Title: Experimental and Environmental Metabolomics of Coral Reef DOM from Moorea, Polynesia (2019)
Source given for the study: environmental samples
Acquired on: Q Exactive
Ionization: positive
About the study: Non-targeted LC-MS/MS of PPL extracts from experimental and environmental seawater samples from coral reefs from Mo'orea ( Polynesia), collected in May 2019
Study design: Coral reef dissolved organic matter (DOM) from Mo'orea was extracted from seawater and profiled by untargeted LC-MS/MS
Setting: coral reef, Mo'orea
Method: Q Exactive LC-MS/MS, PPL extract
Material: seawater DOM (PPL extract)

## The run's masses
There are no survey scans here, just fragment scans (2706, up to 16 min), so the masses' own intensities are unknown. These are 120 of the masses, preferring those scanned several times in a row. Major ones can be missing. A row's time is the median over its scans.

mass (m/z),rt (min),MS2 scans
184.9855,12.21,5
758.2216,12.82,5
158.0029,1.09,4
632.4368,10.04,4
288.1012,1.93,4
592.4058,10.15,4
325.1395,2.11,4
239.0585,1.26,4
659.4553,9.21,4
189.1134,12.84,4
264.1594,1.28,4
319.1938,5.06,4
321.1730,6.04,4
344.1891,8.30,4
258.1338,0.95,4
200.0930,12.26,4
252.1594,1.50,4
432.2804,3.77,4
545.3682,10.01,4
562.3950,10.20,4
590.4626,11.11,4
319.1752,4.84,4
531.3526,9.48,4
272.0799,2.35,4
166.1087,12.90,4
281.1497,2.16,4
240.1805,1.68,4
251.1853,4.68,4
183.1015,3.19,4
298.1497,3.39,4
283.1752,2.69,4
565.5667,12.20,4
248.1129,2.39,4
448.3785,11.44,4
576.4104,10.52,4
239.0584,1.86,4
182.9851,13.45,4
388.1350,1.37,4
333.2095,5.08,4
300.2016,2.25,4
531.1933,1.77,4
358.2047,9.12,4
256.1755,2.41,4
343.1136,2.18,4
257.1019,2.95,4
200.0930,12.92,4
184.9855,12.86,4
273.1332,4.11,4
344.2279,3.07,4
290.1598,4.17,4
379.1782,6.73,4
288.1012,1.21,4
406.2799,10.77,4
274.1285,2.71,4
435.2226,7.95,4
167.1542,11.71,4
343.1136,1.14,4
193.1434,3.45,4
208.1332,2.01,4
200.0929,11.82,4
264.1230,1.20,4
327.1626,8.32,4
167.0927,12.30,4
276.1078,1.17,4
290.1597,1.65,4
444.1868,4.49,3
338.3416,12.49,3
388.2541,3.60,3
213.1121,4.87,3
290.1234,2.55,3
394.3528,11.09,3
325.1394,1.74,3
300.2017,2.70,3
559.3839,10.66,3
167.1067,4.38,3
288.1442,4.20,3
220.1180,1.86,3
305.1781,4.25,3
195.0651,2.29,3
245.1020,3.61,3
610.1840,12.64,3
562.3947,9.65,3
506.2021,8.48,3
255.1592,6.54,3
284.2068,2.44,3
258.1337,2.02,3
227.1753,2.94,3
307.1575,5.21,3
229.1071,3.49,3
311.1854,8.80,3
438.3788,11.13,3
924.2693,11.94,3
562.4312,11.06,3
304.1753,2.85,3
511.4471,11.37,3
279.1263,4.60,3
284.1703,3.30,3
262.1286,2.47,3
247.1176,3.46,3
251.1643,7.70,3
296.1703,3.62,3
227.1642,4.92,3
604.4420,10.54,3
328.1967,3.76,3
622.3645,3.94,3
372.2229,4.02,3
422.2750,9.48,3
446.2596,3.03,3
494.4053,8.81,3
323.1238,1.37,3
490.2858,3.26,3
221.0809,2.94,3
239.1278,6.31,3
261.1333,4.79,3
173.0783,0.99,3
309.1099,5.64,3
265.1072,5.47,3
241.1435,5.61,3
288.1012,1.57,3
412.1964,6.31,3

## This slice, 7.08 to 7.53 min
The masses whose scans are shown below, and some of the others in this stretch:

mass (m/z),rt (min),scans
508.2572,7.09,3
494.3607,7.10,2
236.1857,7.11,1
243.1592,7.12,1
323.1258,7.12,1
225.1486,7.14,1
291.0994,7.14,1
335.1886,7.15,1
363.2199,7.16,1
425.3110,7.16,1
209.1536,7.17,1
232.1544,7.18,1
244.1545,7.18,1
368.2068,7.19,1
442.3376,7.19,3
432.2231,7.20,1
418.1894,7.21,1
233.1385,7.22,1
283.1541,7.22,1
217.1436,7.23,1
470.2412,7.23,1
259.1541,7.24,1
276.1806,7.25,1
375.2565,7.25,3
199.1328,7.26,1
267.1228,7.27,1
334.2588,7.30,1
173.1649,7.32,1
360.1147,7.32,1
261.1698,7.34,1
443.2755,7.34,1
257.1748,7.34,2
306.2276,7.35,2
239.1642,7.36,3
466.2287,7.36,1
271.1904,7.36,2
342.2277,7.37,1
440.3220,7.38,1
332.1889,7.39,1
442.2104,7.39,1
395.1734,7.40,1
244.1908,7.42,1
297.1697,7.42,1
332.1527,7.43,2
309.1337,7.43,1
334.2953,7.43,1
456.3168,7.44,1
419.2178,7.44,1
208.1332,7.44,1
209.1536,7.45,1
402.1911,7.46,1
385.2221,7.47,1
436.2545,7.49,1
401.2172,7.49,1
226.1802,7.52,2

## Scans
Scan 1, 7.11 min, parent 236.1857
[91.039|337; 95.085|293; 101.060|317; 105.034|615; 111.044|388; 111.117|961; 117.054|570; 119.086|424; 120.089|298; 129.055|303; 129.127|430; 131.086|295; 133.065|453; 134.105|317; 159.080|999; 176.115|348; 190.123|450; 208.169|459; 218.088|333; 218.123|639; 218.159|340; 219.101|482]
Composition C11H26NO4+; not identified further. A better scan would help confirm this.

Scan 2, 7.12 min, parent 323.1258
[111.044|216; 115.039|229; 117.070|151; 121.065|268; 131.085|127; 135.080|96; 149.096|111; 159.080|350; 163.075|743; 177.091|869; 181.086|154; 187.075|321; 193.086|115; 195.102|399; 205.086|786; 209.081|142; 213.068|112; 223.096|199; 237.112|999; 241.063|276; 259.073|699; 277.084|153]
Ion formula probably C15H24KO5+. Confidence 0.53.
Fragment ions: 277.084: C13H18KO4+ loss of C2H6O | 259.073: C13H16KO3+ | 241.063: C13H14KO2+ | 237.112: C13H17O4+ | 223.096: C12H15O4+ | 213.068: C12H14KO+ | 209.081: C11H13O4+ | 205.086: C12H13O3+ | 195.102: C11H15O3+ | 193.086: C11H13O3+ | 187.075: C12H11O2+ | 181.086: C10H13O3+ | 177.091: C11H13O2+ | 163.075: C10H11O2+ | 159.080: C11H11O+ | 149.096: C10H13O+ | 135.080: C9H11O+ | 131.085: C10H11+ | 121.065: C8H9O+ | 117.070: C9H9+ | 115.039: C5H7O3+ | 111.044: C6H7O2+

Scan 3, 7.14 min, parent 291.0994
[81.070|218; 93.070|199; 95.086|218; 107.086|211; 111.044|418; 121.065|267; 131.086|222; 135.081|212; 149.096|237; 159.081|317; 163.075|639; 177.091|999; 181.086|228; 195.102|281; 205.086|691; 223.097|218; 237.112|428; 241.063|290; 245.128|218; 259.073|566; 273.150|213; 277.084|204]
Likely calcium adduct ion: CaC10H21NO6+. Confidence 0.51.

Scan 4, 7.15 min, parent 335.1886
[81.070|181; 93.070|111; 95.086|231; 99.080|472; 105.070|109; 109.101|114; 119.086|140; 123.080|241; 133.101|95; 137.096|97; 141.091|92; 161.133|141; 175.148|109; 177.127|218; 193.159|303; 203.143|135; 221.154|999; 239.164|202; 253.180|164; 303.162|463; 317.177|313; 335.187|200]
Precursor loses H2O to 317.177, CH4O to 303.162. Low-mass fragments fit 161.133 C12H17+, 141.091 C8H13O2+, 137.096 C9H13O+, 133.101 C10H13+, 123.080 C8H11O+, 119.086 C9H11+, 109.101 C8H13+, 105.070 C8H9+, 99.080 C6H11O+, 95.086 C7H11+, 93.070 C7H9+, 81.070 C6H9+. Formula candidates: C16H31O5S+, score 0.48; C19H28ClN2O+, score 0.12.

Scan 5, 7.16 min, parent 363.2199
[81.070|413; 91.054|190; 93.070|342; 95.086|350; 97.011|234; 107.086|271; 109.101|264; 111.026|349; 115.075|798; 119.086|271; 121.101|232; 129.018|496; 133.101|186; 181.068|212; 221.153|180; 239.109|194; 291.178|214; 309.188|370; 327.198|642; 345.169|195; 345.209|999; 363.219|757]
Ion formula probably C18H35O5S+. This spectrum alone may not be enough to confirm it. Confidence 0.60.
Fragment ions: 363.219: C18H35O5S+ precursor | 345.209: C18H33O4S+ loss of H2O | 327.198: C18H31O3S+ loss of 2 H2O | 309.188: C18H29O2S+ loss of 3 H2O | 291.178: C18H27OS+ | 181.068: C10H13OS+ | 133.101: C10H13+ | 129.018: C5H5O4+ | 119.086: C9H11+ | 115.075: C6H11O2+ | 111.026: C6H7S+ | 109.101: C8H13+ | 107.086: C8H11+ | 97.011: C5H5S+ | 95.086: C7H11+ | 93.070: C7H9+ | 91.054: C7H7+ | 81.070: C6H9+

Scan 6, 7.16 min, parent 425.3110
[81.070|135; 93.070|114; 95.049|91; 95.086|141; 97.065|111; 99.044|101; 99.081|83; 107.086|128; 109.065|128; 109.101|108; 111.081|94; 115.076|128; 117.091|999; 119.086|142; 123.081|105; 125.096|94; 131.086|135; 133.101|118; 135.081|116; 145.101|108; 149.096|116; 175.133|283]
[M+H]+ of C21H44O8; probably PPG (7), CC(O)COC(C)COC(C)COC(C)COC(C)COC(C)COC(C)CO or a near isomer. Confidence 0.79. Likely class: Organooxygen compounds.
Fragment ions: 175.133: C9H19O3+ | 149.096: C10H13O+ | 145.101: C11H13+ | 135.081: C9H11O+ | 133.101: C10H13+ | 131.086: C10H11+ | 125.096: C8H13O+ | 123.081: C8H11O+ | 119.086: C9H11+ | 117.091: C6H13O2+ | 115.076: C6H11O2+ | 111.081: C7H11O+ | 109.101: C8H13+ | 109.065: C7H9O+ | 107.086: C8H11+ | 99.081: C6H11O+ | 99.044: C5H7O2+ | 97.065: C6H9O+ | 95.086: C7H11+ | 95.049: C6H7O+ | 93.070: C7H9+ | 81.070: C6H9+
Chance of each structure for C21H44O8 [M+H]+: PPG (7), CC(O)COC(C)COC(C)COC(C)COC(C)COC(C)COC(C)CO, p=29% | CC(O)COCC(C)OCC(C)OCC(C)OCC(C)OCC(C)OCC(C)O, p=5% | OCCCOCCCOCCCOCCCOCCCOCCCOCCCO, p=4% | not listed, p=62%

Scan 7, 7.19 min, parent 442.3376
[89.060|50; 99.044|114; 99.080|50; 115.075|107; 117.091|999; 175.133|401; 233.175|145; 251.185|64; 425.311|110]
Comes out with scan 6, and the two masses fit one molecule, C21H44O8, as [M+H]+ there and [M+NH4]+ here. Likely PPG (7), CC(O)COC(C)COC(C)COC(C)COC(C)COC(C)COC(C)CO (C21H44O8, [M+NH4]+). Confidence 0.75. Likely class: Organooxygen compounds.
Fragment ions: 425.311: C21H45O8+ loss of NH3 | 251.185: C12H27O5+ | 233.175: C12H25O4+ | 175.133: C9H19O3+ | 117.091: C6H13O2+ | 115.075: C6H11O2+ | 99.080: C6H11O+ | 99.044: C5H7O2+ | 89.060: C4H9O2+
Chance of each structure for C21H44O8 [M+NH4]+: PPG (7), CC(O)COC(C)COC(C)COC(C)COC(C)COC(C)COC(C)CO, p=75% | CC(O)COCC(C)OCC(C)OCC(C)OCC(C)OCC(C)OCC(C)O, p=4% | not listed, p=21%

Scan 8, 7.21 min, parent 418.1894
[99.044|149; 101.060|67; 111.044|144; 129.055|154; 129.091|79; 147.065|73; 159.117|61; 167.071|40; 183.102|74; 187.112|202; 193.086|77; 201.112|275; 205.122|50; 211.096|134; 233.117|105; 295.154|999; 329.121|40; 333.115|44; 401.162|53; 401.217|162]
Ion formula probably C19H32NO7S+. Confidence 0.54.
Fragment ions: 401.162: C19H29O7S+ loss of NH3 | 333.115: C18H21O4S+ | 329.121: C19H21O3S+ | 295.154: C16H23O5+ | 233.117: C14H17O3+ | 211.096: C11H15O4+ | 205.122: C13H17O2+ | 201.112: C10H17O4+ | 193.086: C11H13O3+ | 187.112: C13H15O+ | 183.102: C10H15O3+ | 167.071: C9H11O3+ | 159.117: C12H15+ | 147.065: C6H11O4+ | 129.091: C7H13O2+ | 129.055: C6H9O3+ | 111.044: C6H7O2+ | 101.060: C5H9O2+ | 99.044: C5H7O2+

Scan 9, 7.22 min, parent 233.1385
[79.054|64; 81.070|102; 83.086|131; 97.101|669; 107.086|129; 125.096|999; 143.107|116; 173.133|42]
Likely formula C11H20O5 ([M+H]+, ion C11H21O5+). Confidence 0.83.
Fragment ions: 143.107: C8H15O2+ loss of C3H6O3 | 125.096: C8H13O+ | 107.086: C8H11+ | 97.101: C7H13+ | 83.086: C6H11+ | 81.070: C6H9+ | 79.054: C6H7+

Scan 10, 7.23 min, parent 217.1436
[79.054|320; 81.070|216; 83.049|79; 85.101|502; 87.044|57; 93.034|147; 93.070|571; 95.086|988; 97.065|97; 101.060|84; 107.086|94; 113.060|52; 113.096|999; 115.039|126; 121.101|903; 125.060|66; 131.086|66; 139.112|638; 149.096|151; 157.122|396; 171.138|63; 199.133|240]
Composition C11H21O4+; not identified further. Confidence 1.00.
Fragment ions: 199.133: C11H19O3+ loss of H2O | 171.138: C10H19O2+ loss of CH2O2 | 157.122: C9H17O2+ loss of C2H4O2 | 149.096: C10H13O+ | 139.112: C9H15O+ loss of C2H6O3 | 131.086: C10H11+ | 115.039: C5H7O3+ | 113.096: C7H13O+ | 113.060: C6H9O2+ | 107.086: C8H11+ | 101.060: C5H9O2+ | 97.065: C6H9O+ | 95.086: C7H11+ | 93.070: C7H9+ | 93.034: C6H5O+ | 87.044: C4H7O2+ | 85.101: C6H13+ | 83.049: C5H7O+ | 81.070: C6H9+ | 79.054: C6H7+

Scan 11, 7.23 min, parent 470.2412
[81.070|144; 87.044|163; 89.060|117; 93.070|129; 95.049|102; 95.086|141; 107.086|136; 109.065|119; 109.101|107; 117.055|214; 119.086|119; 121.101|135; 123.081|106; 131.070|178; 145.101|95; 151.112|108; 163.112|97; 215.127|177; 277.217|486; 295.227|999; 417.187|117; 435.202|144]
Low-mass fragments fit 163.112 C11H15O+, 151.112 C10H15O+, 145.101 C11H13+, 131.070 C6H11O3+, 123.081 C8H11O+, 119.086 C9H11+, 117.055 C5H9O3+, 109.101 C8H13+, 109.065 C7H9O+, 107.086 C8H11+, 95.086 C7H11+, 95.049 C6H7O+, 93.070 C7H9+, 89.060 C4H9O2+, 87.044 C4H7O2+, 81.070 C6H9+.

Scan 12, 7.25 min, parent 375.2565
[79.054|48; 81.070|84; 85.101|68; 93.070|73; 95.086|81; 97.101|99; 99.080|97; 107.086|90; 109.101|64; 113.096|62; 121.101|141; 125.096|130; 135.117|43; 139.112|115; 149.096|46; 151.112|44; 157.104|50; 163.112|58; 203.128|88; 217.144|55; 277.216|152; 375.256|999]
Formula candidates: C20H39O4S+, score 0.58. If right, neutral C20H38O4S, [M+H]+. Assuming C20H39O4S+: peaks explained: 277.216 C18H29O2+, 217.144 C11H21O4+, 203.128 C10H19O4+, 163.112 C11H15O+, 157.104 C9H17S+, 151.112 C10H15O+, 149.096 C10H13O+, 139.112 C9H15O+, 135.117 C10H15+, 125.096 C8H13O+, 113.096 C7H13O+, 109.101 C8H13+, 107.086 C8H11+, 99.080 C6H11O+, 97.101 C7H13+, 95.086 C7H11+, 93.070 C7H9+, 85.101 C6H13+, 81.070 C6H9+, 79.054 C6H7+.

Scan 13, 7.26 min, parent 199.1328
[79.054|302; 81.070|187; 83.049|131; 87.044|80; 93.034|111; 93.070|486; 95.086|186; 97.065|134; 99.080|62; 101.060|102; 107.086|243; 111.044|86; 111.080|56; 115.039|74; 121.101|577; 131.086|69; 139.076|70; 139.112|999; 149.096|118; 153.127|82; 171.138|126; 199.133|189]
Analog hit: Sebacic acid | O=C(O)CCCCCCCCC(=O)O | [M+H-H2O]+ | delta +14.0157 | +CH2. That gives C11H19O3+. The scaffold is a hypothesis.
Fragment ions: 199.133: C11H19O3+ precursor | 171.138: C10H19O2+ loss of CO | 153.127: C10H17O+ loss of CH2O2 | 149.096: C10H13O+ | 139.112: C9H15O+ loss of C2H4O2 | 139.076: C8H11O2+ loss of C3H8O | 131.086: C10H11+ | 111.080: C7H11O+ loss of C4H8O2 | 107.086: C8H11+ loss of C3H8O3 | 99.080: C6H11O+ | 97.065: C6H9O+ | 95.086: C7H11+ | 93.070: C7H9+ | 83.049: C5H7O+ | 81.070: C6H9+ | 79.054: C6H7+

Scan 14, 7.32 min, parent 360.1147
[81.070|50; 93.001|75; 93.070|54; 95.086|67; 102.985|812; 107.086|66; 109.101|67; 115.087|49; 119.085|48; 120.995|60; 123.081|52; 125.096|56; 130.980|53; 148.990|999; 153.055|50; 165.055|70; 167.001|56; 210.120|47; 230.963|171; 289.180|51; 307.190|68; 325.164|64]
Low-mass fragments fit 125.096 C8H13O+, 123.081 C8H11O+, 109.101 C8H13+, 107.086 C8H11+, 95.086 C7H11+, 93.070 C7H9+. Formula candidates: C12H26NO7S2+, score 0.43.

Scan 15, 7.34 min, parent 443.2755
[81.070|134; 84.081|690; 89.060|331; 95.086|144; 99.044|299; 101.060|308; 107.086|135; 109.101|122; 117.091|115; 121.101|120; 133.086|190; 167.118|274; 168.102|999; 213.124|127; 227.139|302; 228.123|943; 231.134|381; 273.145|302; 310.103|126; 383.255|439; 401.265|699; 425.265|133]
Likely formula C22H38N2O7 ([M+H]+, ion C22H39N2O7+). Confidence 0.85. Likely class: Carboxylic acids and derivatives.
Fragment ions: 425.265: C22H37N2O6+ loss of H2O | 401.265: C20H37N2O6+ loss of C2H2O | 383.255: C20H35N2O5+ loss of C2H4O2 | 273.145: C12H21N2O5+ | 231.134: C10H19N2O4+ | 228.123: C11H18NO4+ | 227.139: C11H19N2O3+ | 213.124: C10H17N2O3+ | 168.102: C9H14NO2+ | 167.118: C9H15N2O+ | 133.086: C6H13O3+ | 117.091: C6H13O2+ | 109.101: C8H13+ | 107.086: C8H11+ | 101.060: C5H9O2+ | 99.044: C5H7O2+ | 95.086: C7H11+ | 89.060: C4H9O2+ | 84.081: C5H10N+ | 81.070: C6H9+

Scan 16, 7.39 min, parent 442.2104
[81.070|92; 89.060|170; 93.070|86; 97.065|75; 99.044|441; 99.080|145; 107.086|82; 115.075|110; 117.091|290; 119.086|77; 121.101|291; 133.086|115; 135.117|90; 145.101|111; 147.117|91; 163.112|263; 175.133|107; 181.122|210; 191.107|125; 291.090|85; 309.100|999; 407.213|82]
Low-mass fragments fit 163.112 C11H15O+, 147.117 C11H15+, 145.101 C11H13+, 135.117 C10H15+, 133.086 C6H13O3+, 119.086 C9H11+, 117.091 C6H13O2+, 115.075 C6H11O2+, 107.086 C8H11+, 99.080 C6H11O+, 99.044 C5H7O2+, 97.065 C6H9O+, 93.070 C7H9+, 89.060 C4H9O2+, 81.070 C6H9+. Formula candidates: C18H36NO9S+, score 0.38.

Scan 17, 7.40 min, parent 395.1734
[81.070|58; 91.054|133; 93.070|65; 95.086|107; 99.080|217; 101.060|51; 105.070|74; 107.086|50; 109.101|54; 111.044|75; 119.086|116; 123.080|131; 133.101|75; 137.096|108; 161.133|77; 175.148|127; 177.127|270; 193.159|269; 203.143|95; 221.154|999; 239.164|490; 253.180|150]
Formula candidates: C17H31O8S+, score 0.84. If right, neutral C17H30O8S, [M+H]+. Assuming C17H31O8S+: peaks explained: 253.180 C15H25O3+, 239.164 C14H23O3+, 221.154 C14H21O2+, 203.143 C14H19O+, 193.159 C13H21O+, 177.127 C12H17O+, 175.148 C13H19+, 161.133 C12H17+, 137.096 C9H13O+, 133.101 C10H13+, 123.080 C8H11O+, 119.086 C9H11+, 111.044 C6H7O2+, 109.101 C8H13+, 107.086 C8H11+, 105.070 C8H9+, 101.060 C5H9O2+, 99.080 C6H11O+, 95.086 C7H11+, 93.070 C7H9+, 91.054 C7H7+, 81.070 C6H9+.

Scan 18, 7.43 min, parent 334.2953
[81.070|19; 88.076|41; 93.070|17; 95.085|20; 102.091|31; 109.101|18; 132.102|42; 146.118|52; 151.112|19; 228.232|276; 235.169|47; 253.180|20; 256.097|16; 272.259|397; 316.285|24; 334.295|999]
Composition C18H40NO4+; not identified further. Confidence 0.97.
Fragment ions: 334.295: C18H40NO4+ precursor | 316.285: C18H38NO3+ loss of H2O | 272.259: C16H34NO2+ loss of C2H6O2 | 228.232: C14H30NO+ | 151.112: C10H15O+ | 146.118: C7H16NO2+ | 132.102: C6H14NO2+ | 109.101: C8H13+ | 102.091: C5H12NO+ | 95.085: C7H11+ | 93.070: C7H9+ | 88.076: C4H10NO+ | 81.070: C6H9+

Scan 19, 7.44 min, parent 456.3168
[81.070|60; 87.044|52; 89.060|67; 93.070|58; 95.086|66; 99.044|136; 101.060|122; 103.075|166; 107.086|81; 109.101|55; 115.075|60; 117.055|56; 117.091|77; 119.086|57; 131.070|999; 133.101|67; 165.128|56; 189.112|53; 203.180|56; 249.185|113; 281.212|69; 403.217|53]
Likely formula C21H42O9 ([M+NH4]+, ion C21H46NO9+). A better scan would help confirm this. Confidence 0.77.
Fragment ions: 249.185: C16H25O2+ | 203.180: C15H23+ | 189.112: C9H17O4+ | 165.128: C11H17O+ | 133.101: C10H13+ | 131.070: C6H11O3+ | 119.086: C9H11+ | 117.091: C6H13O2+ | 117.055: C5H9O3+ | 115.075: C6H11O2+ | 109.101: C8H13+ | 107.086: C8H11+ | 103.075: C5H11O2+ | 101.060: C5H9O2+ | 99.044: C5H7O2+ | 95.086: C7H11+ | 93.070: C7H9+ | 89.060: C4H9O2+ | 87.044: C4H7O2+ | 81.070: C6H9+
Chance of each structure for C21H42O9 [M+NH4]+: CC(O)COC(C)COC(C)COC(C)COC(C)COC(C)COC(C)C(=O)O (in silico), p=14% | CC(O)COC(C)COC(C)COC(C)COC(C)COC(C)COCCC(=O)O, p=3% | not listed, p=83%

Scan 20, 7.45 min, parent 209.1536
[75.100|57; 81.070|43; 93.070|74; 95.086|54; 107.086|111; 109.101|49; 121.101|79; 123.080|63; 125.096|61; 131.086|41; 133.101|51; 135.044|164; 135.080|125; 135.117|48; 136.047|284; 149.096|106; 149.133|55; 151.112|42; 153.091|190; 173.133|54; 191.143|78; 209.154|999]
Likely formula C13H20O2 ([M+H]+, ion C13H21O2+). Confidence 0.92.
Fragment ions: 209.154: C13H21O2+ precursor | 191.143: C13H19O+ loss of H2O | 173.133: C13H17+ loss of 2 H2O | 153.091: C9H13O2+ loss of C4H8 | 151.112: C10H15O+ loss of C3H6O | 149.133: C11H17+ loss of C2H4O2 | 149.096: C10H13O+ loss of C3H8O | 135.117: C10H15+ loss of C3H6O2 | 135.080: C9H11O+ loss of C4H10O | 133.101: C10H13+ loss of C3H8O2 | 131.086: C10H11+ | 125.096: C8H13O+ loss of C5H8O | 123.080: C8H11O+ loss of C5H10O | 109.101: C8H13+ | 107.086: C8H11+ | 95.086: C7H11+ | 93.070: C7H9+ | 81.070: C6H9+

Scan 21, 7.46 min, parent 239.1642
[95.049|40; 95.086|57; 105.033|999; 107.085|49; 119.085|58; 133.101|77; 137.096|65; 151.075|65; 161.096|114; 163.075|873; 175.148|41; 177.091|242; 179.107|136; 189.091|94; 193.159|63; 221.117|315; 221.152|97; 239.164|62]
Likely formula C14H22O3 ([M+H]+, ion C14H23O3+). Confidence 0.80.
Fragment ions: 239.164: C14H23O3+ precursor | 193.159: C13H21O+ loss of CH2O2 | 179.107: C11H15O2+ loss of C3H8O | 177.091: C11H13O2+ | 175.148: C13H19+ loss of CH2O2 + H2O | 161.096: C11H13O+ | 151.075: C9H11O2+ loss of C5H12O | 137.096: C9H13O+ | 133.101: C10H13+ | 119.085: C9H11+ | 107.085: C8H11+ | 105.033: C7H5O+ | 95.086: C7H11+ | 95.049: C6H7O+

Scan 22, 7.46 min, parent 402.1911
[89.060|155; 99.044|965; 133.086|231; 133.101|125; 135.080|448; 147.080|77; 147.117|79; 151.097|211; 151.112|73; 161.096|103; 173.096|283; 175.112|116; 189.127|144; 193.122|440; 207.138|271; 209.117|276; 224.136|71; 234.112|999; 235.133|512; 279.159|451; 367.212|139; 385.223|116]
Likely formula C22H27NO6 ([M+H]+, ion C22H28NO6+). Confidence 0.80.
Fragment ions: 279.159: C16H23O4+ | 235.133: C14H19O3+ | 234.112: C13H16NO3+ | 209.117: C12H17O3+ | 207.138: C13H19O2+ | 193.122: C12H17O2+ | 189.127: C13H17O+ | 175.112: C12H15O+ | 173.096: C12H13O+ | 161.096: C11H13O+ | 151.112: C10H15O+ | 151.097: C6H15O4+ | 147.117: C11H15+ | 147.080: C10H11O+ | 135.080: C9H11O+ | 133.101: C10H13+ | 99.044: C5H7O2+

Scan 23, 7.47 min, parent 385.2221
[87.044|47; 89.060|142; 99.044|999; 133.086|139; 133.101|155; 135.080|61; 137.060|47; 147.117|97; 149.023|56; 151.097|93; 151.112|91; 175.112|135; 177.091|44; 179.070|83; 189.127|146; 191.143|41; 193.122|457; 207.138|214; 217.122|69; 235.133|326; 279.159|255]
Ion formula probably C20H33O7+. Confidence 0.82.
Fragment ions: 279.159: C16H23O4+ | 235.133: C14H19O3+ | 207.138: C13H19O2+ | 193.122: C12H17O2+ | 191.143: C13H19O+ | 189.127: C13H17O+ | 179.070: C10H11O3+ | 177.091: C11H13O2+ | 175.112: C12H15O+ | 151.112: C10H15O+ | 151.097: C6H15O4+ | 149.023: C8H5O3+ | 147.117: C11H15+ | 137.060: C8H9O2+ | 135.080: C9H11O+ | 133.101: C10H13+ | 133.086: C6H13O3+ | 99.044: C5H7O2+ | 89.060: C4H9O2+ | 87.044: C4H7O2+

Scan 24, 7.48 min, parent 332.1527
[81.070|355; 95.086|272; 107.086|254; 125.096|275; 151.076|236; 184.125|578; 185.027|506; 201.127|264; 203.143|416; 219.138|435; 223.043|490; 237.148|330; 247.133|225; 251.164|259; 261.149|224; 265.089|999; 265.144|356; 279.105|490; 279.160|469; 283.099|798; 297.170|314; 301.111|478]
Likely formula C15H22O5S ([M+NH4]+, ion C15H26NO5S+). A better scan would help confirm this. Confidence 0.79.
Fragment ions: 301.111: C14H21O5S+ loss of CH5N | 283.099: C14H19O4S+ | 279.105: C15H19O3S+ loss of 2 H2O + NH3 | 265.144: C15H21O4+ | 265.089: C14H17O3S+ | 251.164: C15H23O3+ loss of H3NO2S | 247.133: C15H19O3+ | 237.148: C14H21O3+ loss of CH5NO2S | 219.138: C14H19O2+ | 203.143: C14H19O+ | 201.127: C14H17O+ | 185.027: C8H9O3S+ | 184.125: C14H16+• | 151.076: C9H11O2+ | 125.096: C8H13O+ | 107.086: C8H11+ | 95.086: C7H11+ | 81.070: C6H9+

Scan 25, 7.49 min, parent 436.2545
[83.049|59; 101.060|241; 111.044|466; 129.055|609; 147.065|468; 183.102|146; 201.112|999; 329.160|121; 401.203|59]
Tentatively (AA-BD)2 linear, O=C(O)CCCCC(=O)OCCCCOC(=O)CCCCC(=O)OCCCCO (C20H34O9, [M+NH4]+). Confidence 0.61. Likely class: Hydroxy acids and derivatives.
Fragment ions: 201.112: C10H17O4+ | 183.102: C10H15O3+ | 147.065: C6H11O4+ | 129.055: C6H9O3+ | 111.044: C6H7O2+ | 101.060: C5H9O2+ | 83.049: C5H7O+
Chance of each structure for C20H34O9 [M+NH4]+: (AA-BD)2 linear, O=C(O)CCCCC(=O)OCCCCOC(=O)CCCCC(=O)OCCCCO, p=61% | not listed, p=39%

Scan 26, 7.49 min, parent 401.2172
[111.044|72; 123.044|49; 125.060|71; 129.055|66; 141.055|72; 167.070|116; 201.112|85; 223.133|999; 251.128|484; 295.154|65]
Likely formula C20H32O8 ([M+H]+, ion C20H33O8+). Confidence 0.74.
Fragment ions: 295.154: C16H23O5+ | 251.128: C14H19O4+ | 223.133: C13H19O3+ | 201.112: C10H17O4+ | 167.070: C9H11O3+ | 141.055: C7H9O3+ | 129.055: C6H9O3+ | 125.060: C7H9O2+ | 123.044: C7H7O2+ | 111.044: C6H7O2+

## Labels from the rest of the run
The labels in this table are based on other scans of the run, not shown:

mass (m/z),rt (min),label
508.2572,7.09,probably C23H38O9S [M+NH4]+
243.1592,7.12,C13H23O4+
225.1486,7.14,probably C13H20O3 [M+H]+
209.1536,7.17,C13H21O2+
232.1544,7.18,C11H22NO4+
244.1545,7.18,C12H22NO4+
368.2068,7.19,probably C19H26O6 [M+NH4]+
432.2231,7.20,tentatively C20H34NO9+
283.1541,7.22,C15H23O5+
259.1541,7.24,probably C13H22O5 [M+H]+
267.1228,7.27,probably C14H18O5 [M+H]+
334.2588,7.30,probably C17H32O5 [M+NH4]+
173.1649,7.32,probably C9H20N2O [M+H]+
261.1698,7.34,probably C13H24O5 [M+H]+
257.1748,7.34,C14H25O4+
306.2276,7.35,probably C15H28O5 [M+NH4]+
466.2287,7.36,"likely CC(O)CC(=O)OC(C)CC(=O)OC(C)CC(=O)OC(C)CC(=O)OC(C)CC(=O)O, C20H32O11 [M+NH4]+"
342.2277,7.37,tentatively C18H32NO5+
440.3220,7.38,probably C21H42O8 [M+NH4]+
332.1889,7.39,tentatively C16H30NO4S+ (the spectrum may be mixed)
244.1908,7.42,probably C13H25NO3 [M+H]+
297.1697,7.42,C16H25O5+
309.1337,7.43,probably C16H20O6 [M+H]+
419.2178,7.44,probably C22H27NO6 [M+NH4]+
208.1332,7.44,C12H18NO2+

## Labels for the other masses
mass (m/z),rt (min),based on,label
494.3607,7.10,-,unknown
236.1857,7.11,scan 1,probably C11H26NO4+
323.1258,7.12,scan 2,tentatively C15H24KO5+
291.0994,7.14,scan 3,probably a calcium adduct ion
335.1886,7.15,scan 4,unknown
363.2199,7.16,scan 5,tentatively C18H35O5S+
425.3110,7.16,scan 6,"likely PPG (7) or an isomer, C21H44O8 [M+H]+, usually a lab contaminant"
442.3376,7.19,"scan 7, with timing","probably [M+NH4]+ of the molecule that gives 425.3110 (likely PPG (7) or an isomer), usually a lab contaminant"
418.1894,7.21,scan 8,tentatively C19H32NO7S+
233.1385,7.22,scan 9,probably C11H20O5 [M+H]+
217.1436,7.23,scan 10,C11H21O4+
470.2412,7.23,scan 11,unknown
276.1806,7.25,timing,probably [M+NH4]+ of the molecule that gives 259.1541 (C13H22O5)
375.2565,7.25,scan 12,unknown
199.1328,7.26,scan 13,C11H19O3+
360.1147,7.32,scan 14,unknown
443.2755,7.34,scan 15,probably C22H38N2O7 [M+H]+
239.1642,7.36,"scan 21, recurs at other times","probably C14H22O3 [M+H]+ (perhaps background, or a peak's tail)"
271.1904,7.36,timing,probably [M+H-H2O]+ of the molecule that gives 306.2276 (C15H28O5)
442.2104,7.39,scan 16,unknown
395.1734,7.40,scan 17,unknown
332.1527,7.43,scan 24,probably C15H22O5S [M+NH4]+
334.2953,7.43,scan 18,C18H40NO4+
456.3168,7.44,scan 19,probably C21H42O9 [M+NH4]+
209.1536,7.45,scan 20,probably C13H20O2 [M+H]+
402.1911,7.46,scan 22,probably C22H27NO6 [M+H]+
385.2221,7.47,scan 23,tentatively C20H33O7+
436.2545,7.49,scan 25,"tentatively (AA-BD)2 linear, C20H34O9 [M+NH4]+, usually a lab contaminant"
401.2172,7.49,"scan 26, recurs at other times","probably C20H32O8 [M+H]+ (perhaps background, or a peak's tail)"
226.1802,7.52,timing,probably [M+NH4]+ of the molecule that gives 209.1536 (C13H20O2)

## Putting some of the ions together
- At 7.16 min, 2 masses probably come from one molecule, likely PPG (7) or an isomer (C21H44O8), usually a lab contaminant: 425.3110 [M+H]+ and 442.3376 [M+NH4]+.
- At 7.24 min, 2 masses probably come from one molecule, C13H22O5: 259.1541 [M+H]+ and 276.1806 [M+NH4]+.
- At 7.35 min, 2 masses probably come from one molecule, C15H28O5: 306.2276 [M+NH4]+ and 271.1904 [M+H-H2O]+.
- At 7.45 min, 2 masses probably come from one molecule, C13H20O2: 209.1536 [M+H]+ and 226.1802 [M+NH4]+.